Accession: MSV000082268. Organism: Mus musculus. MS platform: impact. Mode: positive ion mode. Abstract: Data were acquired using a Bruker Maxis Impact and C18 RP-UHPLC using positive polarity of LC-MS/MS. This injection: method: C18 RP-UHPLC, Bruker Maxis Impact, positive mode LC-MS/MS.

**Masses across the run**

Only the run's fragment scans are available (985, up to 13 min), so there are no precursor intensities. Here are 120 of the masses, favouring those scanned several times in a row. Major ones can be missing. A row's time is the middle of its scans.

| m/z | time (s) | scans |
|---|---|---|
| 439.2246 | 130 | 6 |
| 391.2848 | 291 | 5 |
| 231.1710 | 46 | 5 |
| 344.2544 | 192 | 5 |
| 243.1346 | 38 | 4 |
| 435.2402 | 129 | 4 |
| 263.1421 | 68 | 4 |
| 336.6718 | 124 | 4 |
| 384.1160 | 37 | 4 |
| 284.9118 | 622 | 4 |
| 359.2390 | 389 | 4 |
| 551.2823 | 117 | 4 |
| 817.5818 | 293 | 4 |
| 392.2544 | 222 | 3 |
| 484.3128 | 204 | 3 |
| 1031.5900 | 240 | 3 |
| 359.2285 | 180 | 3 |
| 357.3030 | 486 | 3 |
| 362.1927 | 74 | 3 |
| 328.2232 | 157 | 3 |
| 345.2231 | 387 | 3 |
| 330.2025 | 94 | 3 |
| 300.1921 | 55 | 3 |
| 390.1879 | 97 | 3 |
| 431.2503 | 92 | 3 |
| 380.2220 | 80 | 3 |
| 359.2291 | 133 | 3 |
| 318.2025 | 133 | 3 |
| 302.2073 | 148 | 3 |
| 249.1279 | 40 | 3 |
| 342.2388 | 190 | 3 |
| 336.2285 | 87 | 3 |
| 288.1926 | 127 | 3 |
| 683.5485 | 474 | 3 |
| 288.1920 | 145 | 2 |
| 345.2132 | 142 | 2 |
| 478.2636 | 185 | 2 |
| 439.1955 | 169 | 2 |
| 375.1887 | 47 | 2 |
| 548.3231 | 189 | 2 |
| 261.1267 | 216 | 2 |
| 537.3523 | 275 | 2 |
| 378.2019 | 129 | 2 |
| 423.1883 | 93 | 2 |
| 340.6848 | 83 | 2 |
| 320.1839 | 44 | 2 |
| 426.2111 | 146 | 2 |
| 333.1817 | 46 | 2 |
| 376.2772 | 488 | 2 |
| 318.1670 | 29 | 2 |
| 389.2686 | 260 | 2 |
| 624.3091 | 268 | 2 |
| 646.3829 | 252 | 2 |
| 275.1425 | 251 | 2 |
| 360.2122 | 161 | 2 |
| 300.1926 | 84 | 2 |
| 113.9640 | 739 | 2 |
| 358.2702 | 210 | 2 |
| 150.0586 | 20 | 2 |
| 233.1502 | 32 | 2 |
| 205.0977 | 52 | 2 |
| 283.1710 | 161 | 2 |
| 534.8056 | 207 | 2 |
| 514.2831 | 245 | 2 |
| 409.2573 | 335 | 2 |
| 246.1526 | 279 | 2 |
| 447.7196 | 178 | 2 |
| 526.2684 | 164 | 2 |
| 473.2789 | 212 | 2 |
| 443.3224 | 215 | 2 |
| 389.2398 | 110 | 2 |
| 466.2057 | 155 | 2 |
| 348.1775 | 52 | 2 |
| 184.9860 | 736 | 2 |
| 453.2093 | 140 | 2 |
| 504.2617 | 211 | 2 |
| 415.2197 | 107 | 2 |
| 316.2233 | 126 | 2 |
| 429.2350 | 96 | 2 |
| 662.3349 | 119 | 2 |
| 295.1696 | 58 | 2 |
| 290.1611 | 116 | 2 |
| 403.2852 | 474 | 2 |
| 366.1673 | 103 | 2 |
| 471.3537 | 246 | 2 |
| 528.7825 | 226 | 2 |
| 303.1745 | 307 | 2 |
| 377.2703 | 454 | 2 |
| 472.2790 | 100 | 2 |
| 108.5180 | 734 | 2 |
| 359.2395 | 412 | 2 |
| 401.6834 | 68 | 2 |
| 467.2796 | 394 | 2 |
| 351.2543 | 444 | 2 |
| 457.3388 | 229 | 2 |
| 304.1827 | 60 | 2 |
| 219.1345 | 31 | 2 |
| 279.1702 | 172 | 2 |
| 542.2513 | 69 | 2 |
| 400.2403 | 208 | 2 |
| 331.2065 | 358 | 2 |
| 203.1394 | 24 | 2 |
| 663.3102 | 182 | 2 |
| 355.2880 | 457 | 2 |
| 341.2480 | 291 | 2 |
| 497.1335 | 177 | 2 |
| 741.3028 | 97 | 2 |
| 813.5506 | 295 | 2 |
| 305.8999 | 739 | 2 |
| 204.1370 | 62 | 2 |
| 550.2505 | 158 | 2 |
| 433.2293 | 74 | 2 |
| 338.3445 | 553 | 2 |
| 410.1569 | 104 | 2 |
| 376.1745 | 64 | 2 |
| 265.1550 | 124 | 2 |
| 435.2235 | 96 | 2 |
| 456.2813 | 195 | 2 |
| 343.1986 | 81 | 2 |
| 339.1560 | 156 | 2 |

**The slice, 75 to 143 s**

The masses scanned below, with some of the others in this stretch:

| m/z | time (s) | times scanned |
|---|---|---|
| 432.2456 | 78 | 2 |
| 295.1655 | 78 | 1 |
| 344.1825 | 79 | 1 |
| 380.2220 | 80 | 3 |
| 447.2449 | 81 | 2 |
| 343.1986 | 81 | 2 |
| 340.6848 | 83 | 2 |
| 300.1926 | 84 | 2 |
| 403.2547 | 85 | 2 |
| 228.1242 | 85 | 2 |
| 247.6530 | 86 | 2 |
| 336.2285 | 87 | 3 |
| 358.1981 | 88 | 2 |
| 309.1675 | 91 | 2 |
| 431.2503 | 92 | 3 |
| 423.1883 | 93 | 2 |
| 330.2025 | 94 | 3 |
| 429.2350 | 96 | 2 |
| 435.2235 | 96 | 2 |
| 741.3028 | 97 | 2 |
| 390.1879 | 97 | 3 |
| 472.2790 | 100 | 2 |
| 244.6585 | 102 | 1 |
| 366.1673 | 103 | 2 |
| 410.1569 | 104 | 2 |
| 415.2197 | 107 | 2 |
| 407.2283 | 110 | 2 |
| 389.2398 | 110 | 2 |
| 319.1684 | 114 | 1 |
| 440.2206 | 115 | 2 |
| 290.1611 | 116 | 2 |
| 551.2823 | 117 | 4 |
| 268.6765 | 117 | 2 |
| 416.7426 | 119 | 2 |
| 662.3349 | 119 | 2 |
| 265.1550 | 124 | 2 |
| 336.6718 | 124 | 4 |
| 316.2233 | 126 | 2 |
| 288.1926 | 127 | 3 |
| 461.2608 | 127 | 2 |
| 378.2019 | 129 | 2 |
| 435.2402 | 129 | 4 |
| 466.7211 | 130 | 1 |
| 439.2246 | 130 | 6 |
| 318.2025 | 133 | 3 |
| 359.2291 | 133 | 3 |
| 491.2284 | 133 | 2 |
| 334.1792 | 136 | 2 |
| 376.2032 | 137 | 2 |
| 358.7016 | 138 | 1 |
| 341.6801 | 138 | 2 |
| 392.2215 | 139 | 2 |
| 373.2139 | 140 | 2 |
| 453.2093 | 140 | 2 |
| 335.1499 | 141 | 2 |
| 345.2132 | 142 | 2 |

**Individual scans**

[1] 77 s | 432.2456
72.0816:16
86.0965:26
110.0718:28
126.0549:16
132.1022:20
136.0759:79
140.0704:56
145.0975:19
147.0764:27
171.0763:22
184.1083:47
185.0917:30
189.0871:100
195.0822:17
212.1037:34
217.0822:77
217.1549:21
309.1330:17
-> Ion C18H34N5O7+, likely [M+H]+ of C18H33N5O7; structure open. (p = 0.88).
Peak assignments: 217.1549: C10H21N2O3+ | 217.0822: C8H13N2O5+ | 212.1037: C9H14N3O3+ | 195.0822: C14H11O+ | 189.0871: C7H13N2O4+ | 185.0917: C8H13N2O3+ | 184.1083: C8H14N3O2+ | 171.0763: C7H11N2O3+ | 147.0764: C5H11N2O3+ | 145.0975: C6H13N2O2+ | 140.0704: C7H10NO2+ | 132.1022: C6H14NO2+ | 126.0549: C6H8NO2+ | 110.0718: C5H8N3+ | 86.0965: C5H12N+ | 72.0816: C4H10N+
Possible structures for C18H33N5O7 [M+H]+ (probability): 7% CC(C)CC(NC(=O)C(C)NC(=O)C(NC(=O)C(N)CCC(N)=O)C(C)O)C(=O)O (in silico) | 5% CCC(C)C(NC(=O)C(C)NC(=O)C(NC(=O)C(N)CCC(N)=O)C(C)O)C(=O)O (in silico) | 88% other

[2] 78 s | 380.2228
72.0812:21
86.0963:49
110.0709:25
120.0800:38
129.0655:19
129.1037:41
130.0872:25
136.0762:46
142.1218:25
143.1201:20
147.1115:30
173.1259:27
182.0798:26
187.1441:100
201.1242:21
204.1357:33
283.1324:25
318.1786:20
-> By mass alone: 147.1115 C6H15N2O2+, 86.0963 C5H12N+, 72.0812 C4H10N+.

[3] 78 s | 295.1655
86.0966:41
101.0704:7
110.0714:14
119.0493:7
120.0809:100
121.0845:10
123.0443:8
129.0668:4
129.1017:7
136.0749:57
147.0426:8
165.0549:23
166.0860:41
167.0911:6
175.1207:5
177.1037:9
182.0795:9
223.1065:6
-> [M+H]+ of C15H22N2O4; probably H-Tyr-Leu-OH, CC(C)CC(NC(=O)C(N)Cc1ccc(O)cc1)C(=O)O or a near isomer. (p = 0.74). Class: Carboxylic acids and derivatives.
Peak assignments: 223.1065: C11H15N2O3+ (C4H8O lost) | 182.0795: C9H12NO3+ | 177.1037: C10H13N2O+ | 166.0860: C9H12NO2+ | 165.0549: C9H9O3+ | 147.0426: C9H7O2+ | 129.0668: C5H9N2O2+ | 123.0443: C7H7O2+ | 119.0493: C8H7O+ | 101.0704: C4H9N2O+ | 86.0966: C5H12N+

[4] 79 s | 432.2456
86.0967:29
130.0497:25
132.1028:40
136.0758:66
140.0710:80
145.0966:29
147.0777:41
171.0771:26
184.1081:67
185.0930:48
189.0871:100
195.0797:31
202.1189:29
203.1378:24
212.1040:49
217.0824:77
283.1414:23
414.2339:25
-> Ion C18H34N5O7+, likely [M+H]+ of C18H33N5O7; structure open. (p = 0.88).
Peak assignments: 414.2339: C18H32N5O6+ (H2O lost) | 217.0824: C8H13N2O5+ | 212.1040: C9H14N3O3+ | 202.1189: C8H16N3O3+ | 195.0797: C14H11O+ | 189.0871: C7H13N2O4+ | 185.0930: C8H13N2O3+ | 184.1081: C8H14N3O2+ | 171.0771: C7H11N2O3+ | 147.0777: C5H11N2O3+ | 145.0966: C6H13N2O2+ | 140.0710: C7H10NO2+ | 132.1028: C6H14NO2+ | 130.0497: C5H8NO3+ | 86.0967: C5H12N+
Possible structures for C18H33N5O7 [M+H]+ (probability): 7% CC(C)CC(NC(=O)C(C)NC(=O)C(NC(=O)C(N)CCC(N)=O)C(C)O)C(=O)O (in silico) | 5% CCC(C)C(NC(=O)C(C)NC(=O)C(NC(=O)C(N)CCC(N)=O)C(C)O)C(=O)O (in silico) | 88% other

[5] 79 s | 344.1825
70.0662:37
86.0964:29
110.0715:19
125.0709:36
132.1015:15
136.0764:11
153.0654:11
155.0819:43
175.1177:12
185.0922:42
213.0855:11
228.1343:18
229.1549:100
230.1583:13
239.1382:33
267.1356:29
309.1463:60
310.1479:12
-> [M+H]+ of C15H25N3O6; a weak lead is Asp-Pro-Ile, CCC(C)C(NC(=O)C1CCCN1C(=O)C(N)CC(=O)O)C(=O)O or something close to it. (p = 0.50).
Peak assignments: 309.1463: C15H21N2O5+ (H2O + NH3 lost) | 267.1356: C13H19N2O4+ (C2H7NO2 lost) | 239.1382: C12H19N2O3+ | 229.1549: C11H21N2O3+ | 228.1343: C10H18N3O3+ | 213.0855: C9H13N2O4+ | 185.0922: C8H13N2O3+ | 155.0819: C7H11N2O2+ | 153.0654: C7H9N2O2+ | 132.1015: C6H14NO2+ | 125.0709: C6H9N2O+ | 110.0715: C5H8N3+ | 86.0964: C5H12N+ | 70.0662: C4H8N+
Possible structures for C15H25N3O6 [M+H]+ (probability): 16% Asp-Pro-Ile, CCC(C)C(NC(=O)C1CCCN1C(=O)C(N)CC(=O)O)C(=O)O | 12% Asp-Pro-Leu, CC(C)CC(NC(=O)C1CCCN1C(=O)C(N)CC(=O)O)C(=O)O | 72% other

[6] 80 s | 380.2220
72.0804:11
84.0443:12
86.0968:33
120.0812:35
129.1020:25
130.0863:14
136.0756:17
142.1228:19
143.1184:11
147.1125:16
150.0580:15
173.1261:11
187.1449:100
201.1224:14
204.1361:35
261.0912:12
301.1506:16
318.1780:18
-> By mass alone: 86.0968 C5H12N+, 72.0804 C4H10N+.

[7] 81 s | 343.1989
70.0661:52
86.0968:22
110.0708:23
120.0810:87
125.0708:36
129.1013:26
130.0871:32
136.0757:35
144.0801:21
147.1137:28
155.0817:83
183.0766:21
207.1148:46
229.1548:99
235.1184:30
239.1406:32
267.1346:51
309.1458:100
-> Ion C15H27N4O5+, likely [M+H]+ of C15H26N4O5; structure open. (p = 0.96).
Peak assignments: 267.1346: C13H19N2O4+ (C2H8N2O lost) | 239.1406: C12H19N2O3+ | 229.1548: C11H21N2O3+ | 207.1148: C11H15N2O2+ | 183.0766: C8H11N2O3+ | 155.0817: C7H11N2O2+ | 147.1137: C6H15N2O2+ | 144.0801: C10H10N+ | 130.0871: C6H12NO2+ | 125.0708: C6H9N2O+ | 110.0708: C5H8N3+ | 86.0968: C5H12N+ | 70.0661: C4H8N+

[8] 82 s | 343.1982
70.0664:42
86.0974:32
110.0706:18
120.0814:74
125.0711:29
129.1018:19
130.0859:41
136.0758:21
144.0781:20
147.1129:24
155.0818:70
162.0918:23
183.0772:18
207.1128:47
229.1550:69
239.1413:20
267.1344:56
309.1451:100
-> Ion C15H27N4O5+, likely [M+H]+ of C15H26N4O5; structure open. (p = 0.97).
Peak assignments: 267.1344: C13H19N2O4+ (C2H8N2O lost) | 239.1413: C12H19N2O3+ | 229.1550: C11H21N2O3+ | 207.1128: C11H15N2O2+ | 183.0772: C8H11N2O3+ | 162.0918: C10H12NO+ | 155.0818: C7H11N2O2+ | 147.1129: C6H15N2O2+ | 144.0781: C5H10N3O2+ | 130.0859: C6H12NO2+ | 125.0711: C6H9N2O+ | 110.0706: C5H8N3+ | 86.0974: C5H12N+ | 70.0664: C4H8N+

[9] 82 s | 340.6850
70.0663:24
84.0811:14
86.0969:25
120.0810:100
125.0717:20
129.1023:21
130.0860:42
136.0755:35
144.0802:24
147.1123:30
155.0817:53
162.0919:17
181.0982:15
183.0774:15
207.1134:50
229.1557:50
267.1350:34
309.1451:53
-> By mass alone: 86.0969 C5H12N+, 84.0811 C5H10N+, 70.0663 C4H8N+.

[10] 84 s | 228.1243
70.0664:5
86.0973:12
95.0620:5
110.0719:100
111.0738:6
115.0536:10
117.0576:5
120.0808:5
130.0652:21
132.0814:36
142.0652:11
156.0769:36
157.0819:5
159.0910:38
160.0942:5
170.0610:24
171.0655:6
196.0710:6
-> Ranked ion formulas (unconfirmed): C11H18NO4+ 0.52. Assuming C11H18NO4+: assigned ions: 142.0652 C10H8N+, 132.0814 C9H10N+, 130.0652 C9H8N+, 115.0536 C9H7+, 86.0973 C5H12N+, 70.0664 C4H8N+.

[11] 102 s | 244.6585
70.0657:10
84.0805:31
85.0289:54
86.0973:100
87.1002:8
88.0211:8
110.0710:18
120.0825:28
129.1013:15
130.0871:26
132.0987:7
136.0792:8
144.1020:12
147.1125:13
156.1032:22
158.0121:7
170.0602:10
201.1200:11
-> Unassigned.

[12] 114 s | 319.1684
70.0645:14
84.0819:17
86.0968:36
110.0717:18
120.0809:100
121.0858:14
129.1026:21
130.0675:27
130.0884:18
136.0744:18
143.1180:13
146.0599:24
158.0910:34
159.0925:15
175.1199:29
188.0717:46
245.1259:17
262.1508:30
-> By mass alone: 86.0968 C5H12N+, 84.0819 C5H10N+, 70.0645 C4H8N+.

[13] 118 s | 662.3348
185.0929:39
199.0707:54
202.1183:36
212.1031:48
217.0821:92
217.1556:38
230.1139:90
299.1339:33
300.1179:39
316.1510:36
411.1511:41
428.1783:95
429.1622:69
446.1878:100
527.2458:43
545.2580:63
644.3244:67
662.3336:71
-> Losses from the precursor: H2O to 644.3244. Ranked ion formulas (unconfirmed): C29H53NNaO14+ 0.32.

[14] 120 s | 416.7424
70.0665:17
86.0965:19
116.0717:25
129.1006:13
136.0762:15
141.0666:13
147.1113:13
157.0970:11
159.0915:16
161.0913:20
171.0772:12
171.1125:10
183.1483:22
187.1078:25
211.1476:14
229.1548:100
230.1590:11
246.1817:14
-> By mass alone: 147.1113 C6H15N2O2+, 116.0717 C5H10NO2+, 86.0965 C5H12N+, 70.0665 C4H8N+.

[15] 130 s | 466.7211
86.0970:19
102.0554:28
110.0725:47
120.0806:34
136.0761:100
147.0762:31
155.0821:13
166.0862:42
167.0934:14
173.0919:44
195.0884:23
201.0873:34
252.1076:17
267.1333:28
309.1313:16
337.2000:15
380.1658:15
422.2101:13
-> By mass alone: 102.0554 C4H8NO2+, 86.0970 C5H12N+.

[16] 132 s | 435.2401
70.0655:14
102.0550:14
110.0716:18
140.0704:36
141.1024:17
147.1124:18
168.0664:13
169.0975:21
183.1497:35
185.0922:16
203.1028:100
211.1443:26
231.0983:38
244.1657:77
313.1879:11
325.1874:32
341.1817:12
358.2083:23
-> Likely magnesium adduct ion: MgC15H38N3O8Na+. (p = 0.59)

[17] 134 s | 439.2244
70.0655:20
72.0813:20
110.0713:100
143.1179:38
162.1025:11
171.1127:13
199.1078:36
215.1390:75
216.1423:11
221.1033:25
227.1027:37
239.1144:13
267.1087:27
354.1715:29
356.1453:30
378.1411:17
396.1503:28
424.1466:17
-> By mass alone: 72.0813 C4H10N+, 70.0655 C4H8N+. Ranked ion formulas (unconfirmed): C25H31N2O5+ 0.25.

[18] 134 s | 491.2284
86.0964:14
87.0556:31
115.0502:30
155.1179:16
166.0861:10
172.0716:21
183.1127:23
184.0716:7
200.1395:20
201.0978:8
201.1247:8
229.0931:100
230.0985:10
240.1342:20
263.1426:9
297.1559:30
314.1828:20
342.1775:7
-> Ion C19H35N6O7S+, likely [M+H]+ of C19H34N6O7S; structure open. (p = 0.90). Class: Polypeptides.
Peak assignments: 240.1342: C11H18N3O3+ | 229.0931: C8H13N4O4+ | 201.1247: C9H17N2O3+ | 201.0978: C7H13N4O3+ | 200.1395: C9H18N3O2+ | 184.0716: C7H10N3O3+ | 183.1127: C9H15N2O2+ | 172.0716: C6H10N3O3+ | 166.0861: C9H12NO2+ | 155.1179: C8H15N2O+ | 115.0502: C4H7N2O2+ | 87.0556: C3H7N2O+ | 86.0964: C5H12N+

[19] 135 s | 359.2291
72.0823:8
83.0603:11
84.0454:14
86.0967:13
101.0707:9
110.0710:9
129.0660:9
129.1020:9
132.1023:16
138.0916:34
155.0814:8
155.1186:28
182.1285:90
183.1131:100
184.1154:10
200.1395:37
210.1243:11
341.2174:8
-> [M+H]+ of C16H30N4O5; a weak lead is Gln-Val-Leu, CC(C)CC(NC(=O)C(NC(=O)C(N)CCC(N)=O)C(C)C)C(=O)O or something close to it. (p = 0.52).
Peak assignments: 341.2174: C16H29N4O4+ (H2O lost) | 210.1243: C10H16N3O2+ | 200.1395: C9H18N3O2+ | 183.1131: C9H15N2O2+ | 182.1285: C9H16N3O+ | 155.1186: C8H15N2O+ | 155.0814: C7H11N2O2+ | 138.0916: C8H12NO+ | 132.1023: C6H14NO2+ | 129.0660: C5H9N2O2+ | 110.0710: C5H8N3+ | 101.0707: C4H9N2O+ | 86.0967: C5H12N+ | 84.0454: C4H6NO+ | 83.0603: C4H7N2+ | 72.0823: C4H10N+
Possible structures for C16H30N4O5 [M+H]+ (probability): 37% Gln-Val-Leu, CC(C)CC(NC(=O)C(NC(=O)C(N)CCC(N)=O)C(C)C)C(=O)O | 11% Gln-Val-Ile, CCC(C)C(NC(=O)C(NC(=O)C(N)CCC(N)=O)C(C)C)C(=O)O | 52% other

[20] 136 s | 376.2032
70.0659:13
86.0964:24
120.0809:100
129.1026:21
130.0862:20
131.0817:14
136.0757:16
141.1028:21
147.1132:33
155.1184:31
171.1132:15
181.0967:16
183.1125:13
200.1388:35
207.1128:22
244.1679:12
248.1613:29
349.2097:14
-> By mass alone: 86.0964 C5H12N+, 70.0659 C4H8N+. Ranked ion formulas (unconfirmed): C23H26N3O2+ 0.21.

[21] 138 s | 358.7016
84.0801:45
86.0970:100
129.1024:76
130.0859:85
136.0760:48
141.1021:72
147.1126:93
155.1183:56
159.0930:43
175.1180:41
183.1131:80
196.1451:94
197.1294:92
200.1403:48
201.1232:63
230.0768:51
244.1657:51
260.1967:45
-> By mass alone: 86.0970 C5H12N+, 84.0801 C5H10N+.

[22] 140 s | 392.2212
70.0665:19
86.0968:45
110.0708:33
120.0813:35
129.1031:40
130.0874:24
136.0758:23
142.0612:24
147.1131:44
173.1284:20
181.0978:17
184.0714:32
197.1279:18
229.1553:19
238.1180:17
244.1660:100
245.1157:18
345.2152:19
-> By mass alone: 86.0968 C5H12N+, 70.0665 C4H8N+.

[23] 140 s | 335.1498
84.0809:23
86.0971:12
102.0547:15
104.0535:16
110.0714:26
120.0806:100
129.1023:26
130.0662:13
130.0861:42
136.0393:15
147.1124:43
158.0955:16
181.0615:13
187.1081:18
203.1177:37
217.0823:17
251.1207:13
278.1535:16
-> By mass alone: 102.0547 C4H8NO2+, 86.0971 C5H12N+, 84.0809 C5H10N+.

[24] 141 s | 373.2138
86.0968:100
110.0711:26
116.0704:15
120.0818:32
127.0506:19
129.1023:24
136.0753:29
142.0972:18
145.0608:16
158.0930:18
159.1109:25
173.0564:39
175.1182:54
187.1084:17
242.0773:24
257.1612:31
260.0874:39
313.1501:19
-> By mass alone: 116.0704 C5H10NO2+, 86.0968 C5H12N+.

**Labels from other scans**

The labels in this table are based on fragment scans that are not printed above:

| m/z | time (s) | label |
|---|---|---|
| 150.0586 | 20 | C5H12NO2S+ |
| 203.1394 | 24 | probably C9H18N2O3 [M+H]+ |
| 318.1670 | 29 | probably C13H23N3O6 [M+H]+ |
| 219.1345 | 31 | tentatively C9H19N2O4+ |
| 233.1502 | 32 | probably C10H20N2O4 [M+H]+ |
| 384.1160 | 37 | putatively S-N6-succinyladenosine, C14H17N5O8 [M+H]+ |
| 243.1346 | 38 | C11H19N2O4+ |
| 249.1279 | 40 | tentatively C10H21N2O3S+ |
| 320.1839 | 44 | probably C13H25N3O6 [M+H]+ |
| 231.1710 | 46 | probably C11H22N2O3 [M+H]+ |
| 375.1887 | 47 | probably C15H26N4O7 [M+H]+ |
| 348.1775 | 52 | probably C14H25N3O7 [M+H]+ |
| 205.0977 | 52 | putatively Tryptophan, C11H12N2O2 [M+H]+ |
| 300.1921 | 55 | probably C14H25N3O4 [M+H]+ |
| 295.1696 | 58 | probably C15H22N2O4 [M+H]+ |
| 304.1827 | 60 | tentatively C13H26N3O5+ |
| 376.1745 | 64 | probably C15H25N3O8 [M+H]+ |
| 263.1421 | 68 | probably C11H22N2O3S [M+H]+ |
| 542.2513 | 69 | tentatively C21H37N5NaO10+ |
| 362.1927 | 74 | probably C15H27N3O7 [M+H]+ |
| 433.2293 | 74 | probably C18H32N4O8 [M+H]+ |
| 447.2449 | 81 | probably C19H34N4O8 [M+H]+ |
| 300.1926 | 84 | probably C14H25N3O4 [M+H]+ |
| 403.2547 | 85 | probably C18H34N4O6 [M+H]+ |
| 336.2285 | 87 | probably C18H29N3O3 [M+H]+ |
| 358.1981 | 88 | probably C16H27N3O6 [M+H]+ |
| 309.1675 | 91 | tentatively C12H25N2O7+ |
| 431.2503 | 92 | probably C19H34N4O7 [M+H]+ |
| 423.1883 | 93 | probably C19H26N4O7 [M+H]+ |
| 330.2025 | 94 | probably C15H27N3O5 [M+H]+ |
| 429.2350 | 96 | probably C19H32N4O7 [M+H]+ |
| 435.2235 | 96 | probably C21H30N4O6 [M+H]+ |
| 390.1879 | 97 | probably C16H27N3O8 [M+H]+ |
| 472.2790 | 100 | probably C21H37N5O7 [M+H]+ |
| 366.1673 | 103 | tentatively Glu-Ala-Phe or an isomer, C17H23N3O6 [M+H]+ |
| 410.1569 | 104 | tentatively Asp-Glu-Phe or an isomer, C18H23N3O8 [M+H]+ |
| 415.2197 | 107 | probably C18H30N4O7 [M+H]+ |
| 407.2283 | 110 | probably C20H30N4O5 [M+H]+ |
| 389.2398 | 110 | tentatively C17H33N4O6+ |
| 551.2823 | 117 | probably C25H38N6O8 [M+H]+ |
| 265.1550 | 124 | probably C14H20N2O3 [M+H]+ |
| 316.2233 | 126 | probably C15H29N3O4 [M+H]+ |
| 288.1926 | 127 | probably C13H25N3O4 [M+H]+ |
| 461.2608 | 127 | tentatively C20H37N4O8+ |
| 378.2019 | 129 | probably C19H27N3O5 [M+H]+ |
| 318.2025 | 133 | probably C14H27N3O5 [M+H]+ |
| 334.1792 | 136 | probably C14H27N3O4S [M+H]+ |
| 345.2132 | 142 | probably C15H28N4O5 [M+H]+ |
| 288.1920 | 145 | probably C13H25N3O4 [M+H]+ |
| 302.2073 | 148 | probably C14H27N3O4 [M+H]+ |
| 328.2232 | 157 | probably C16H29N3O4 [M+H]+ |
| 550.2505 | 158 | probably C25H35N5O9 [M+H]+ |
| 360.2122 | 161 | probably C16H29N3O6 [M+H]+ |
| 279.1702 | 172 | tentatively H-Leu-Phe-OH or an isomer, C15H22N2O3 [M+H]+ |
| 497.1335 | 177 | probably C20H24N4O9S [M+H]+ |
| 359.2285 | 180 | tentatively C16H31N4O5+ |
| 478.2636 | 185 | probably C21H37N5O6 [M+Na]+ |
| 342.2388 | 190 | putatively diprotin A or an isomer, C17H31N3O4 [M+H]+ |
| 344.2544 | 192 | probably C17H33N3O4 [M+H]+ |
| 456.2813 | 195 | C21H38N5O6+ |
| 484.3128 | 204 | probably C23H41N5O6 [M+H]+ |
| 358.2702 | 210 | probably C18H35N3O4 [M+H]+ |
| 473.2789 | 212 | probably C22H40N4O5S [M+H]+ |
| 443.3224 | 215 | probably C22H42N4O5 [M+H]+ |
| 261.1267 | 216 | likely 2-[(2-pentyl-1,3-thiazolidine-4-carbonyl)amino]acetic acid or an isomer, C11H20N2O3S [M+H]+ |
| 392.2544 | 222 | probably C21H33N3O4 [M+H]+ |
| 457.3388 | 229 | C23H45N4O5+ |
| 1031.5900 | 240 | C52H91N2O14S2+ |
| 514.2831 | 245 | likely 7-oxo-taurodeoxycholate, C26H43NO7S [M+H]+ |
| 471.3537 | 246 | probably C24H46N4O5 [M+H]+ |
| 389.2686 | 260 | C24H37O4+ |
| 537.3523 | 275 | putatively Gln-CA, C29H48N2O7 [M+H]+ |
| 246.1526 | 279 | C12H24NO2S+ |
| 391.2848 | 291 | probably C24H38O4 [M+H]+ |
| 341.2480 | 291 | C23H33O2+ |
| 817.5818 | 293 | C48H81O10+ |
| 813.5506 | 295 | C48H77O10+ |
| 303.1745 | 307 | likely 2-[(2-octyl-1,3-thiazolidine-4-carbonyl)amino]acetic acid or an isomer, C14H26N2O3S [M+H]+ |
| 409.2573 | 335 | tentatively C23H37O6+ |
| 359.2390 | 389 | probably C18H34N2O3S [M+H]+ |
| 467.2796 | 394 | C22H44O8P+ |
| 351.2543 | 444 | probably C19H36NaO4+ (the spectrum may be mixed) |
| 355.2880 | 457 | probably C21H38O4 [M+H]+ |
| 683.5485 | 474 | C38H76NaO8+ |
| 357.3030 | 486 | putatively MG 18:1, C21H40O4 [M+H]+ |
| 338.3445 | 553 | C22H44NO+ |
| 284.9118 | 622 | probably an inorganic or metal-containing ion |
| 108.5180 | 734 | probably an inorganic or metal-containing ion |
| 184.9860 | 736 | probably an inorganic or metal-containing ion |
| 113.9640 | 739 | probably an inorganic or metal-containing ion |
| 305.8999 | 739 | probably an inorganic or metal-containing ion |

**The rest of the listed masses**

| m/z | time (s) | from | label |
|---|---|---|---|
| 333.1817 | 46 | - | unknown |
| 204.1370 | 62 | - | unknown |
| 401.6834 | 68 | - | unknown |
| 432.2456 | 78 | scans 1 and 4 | probably C18H33N5O7 [M+H]+ |
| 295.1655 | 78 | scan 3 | likely H-Tyr-Leu-OH or an isomer, C15H22N2O4 [M+H]+ |
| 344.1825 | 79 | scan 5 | tentatively Asp-Pro-Ile or an isomer, C15H25N3O6 [M+H]+ |
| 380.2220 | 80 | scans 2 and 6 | unknown |
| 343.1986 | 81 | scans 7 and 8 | probably C15H26N4O5 [M+H]+ |
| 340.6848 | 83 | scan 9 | unknown |
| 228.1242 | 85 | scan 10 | unknown |
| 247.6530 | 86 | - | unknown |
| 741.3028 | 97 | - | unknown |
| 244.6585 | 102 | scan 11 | unknown |
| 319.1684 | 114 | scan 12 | unknown |
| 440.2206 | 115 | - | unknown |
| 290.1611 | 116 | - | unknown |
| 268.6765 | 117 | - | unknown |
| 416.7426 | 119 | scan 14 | unknown |
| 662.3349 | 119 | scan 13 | unknown |
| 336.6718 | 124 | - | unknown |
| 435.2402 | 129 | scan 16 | probably a magnesium adduct ion |
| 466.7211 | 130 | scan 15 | unknown |
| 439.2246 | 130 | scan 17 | unknown |
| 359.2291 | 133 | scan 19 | tentatively Gln-Val-Leu or an isomer, C16H30N4O5 [M+H]+ |
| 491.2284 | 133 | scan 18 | probably C19H34N6O7S [M+H]+ |
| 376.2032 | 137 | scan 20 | unknown |
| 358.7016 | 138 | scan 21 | unknown |
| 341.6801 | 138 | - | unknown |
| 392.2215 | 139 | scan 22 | unknown |
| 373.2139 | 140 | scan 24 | unknown |
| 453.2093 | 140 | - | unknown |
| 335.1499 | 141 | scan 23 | unknown |
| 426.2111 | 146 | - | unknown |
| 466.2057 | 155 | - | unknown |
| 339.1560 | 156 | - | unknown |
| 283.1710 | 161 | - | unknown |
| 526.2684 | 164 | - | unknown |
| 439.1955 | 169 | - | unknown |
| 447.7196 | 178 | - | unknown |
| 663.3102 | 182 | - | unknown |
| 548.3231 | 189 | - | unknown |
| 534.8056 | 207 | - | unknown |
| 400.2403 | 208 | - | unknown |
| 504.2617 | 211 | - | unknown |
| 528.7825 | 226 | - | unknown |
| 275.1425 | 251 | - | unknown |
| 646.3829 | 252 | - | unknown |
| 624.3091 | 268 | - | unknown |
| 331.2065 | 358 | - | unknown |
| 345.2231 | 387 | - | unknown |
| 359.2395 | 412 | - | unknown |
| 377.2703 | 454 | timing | probably [M+Na]+ of the molecule that gives 355.2880 (C21H38O4) |
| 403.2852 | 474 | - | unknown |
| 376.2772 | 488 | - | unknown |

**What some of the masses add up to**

- At 457 s, 2 masses probably come from one molecule, C21H38O4: 355.2880 [M+H]+ and 377.2703 [M+Na]+.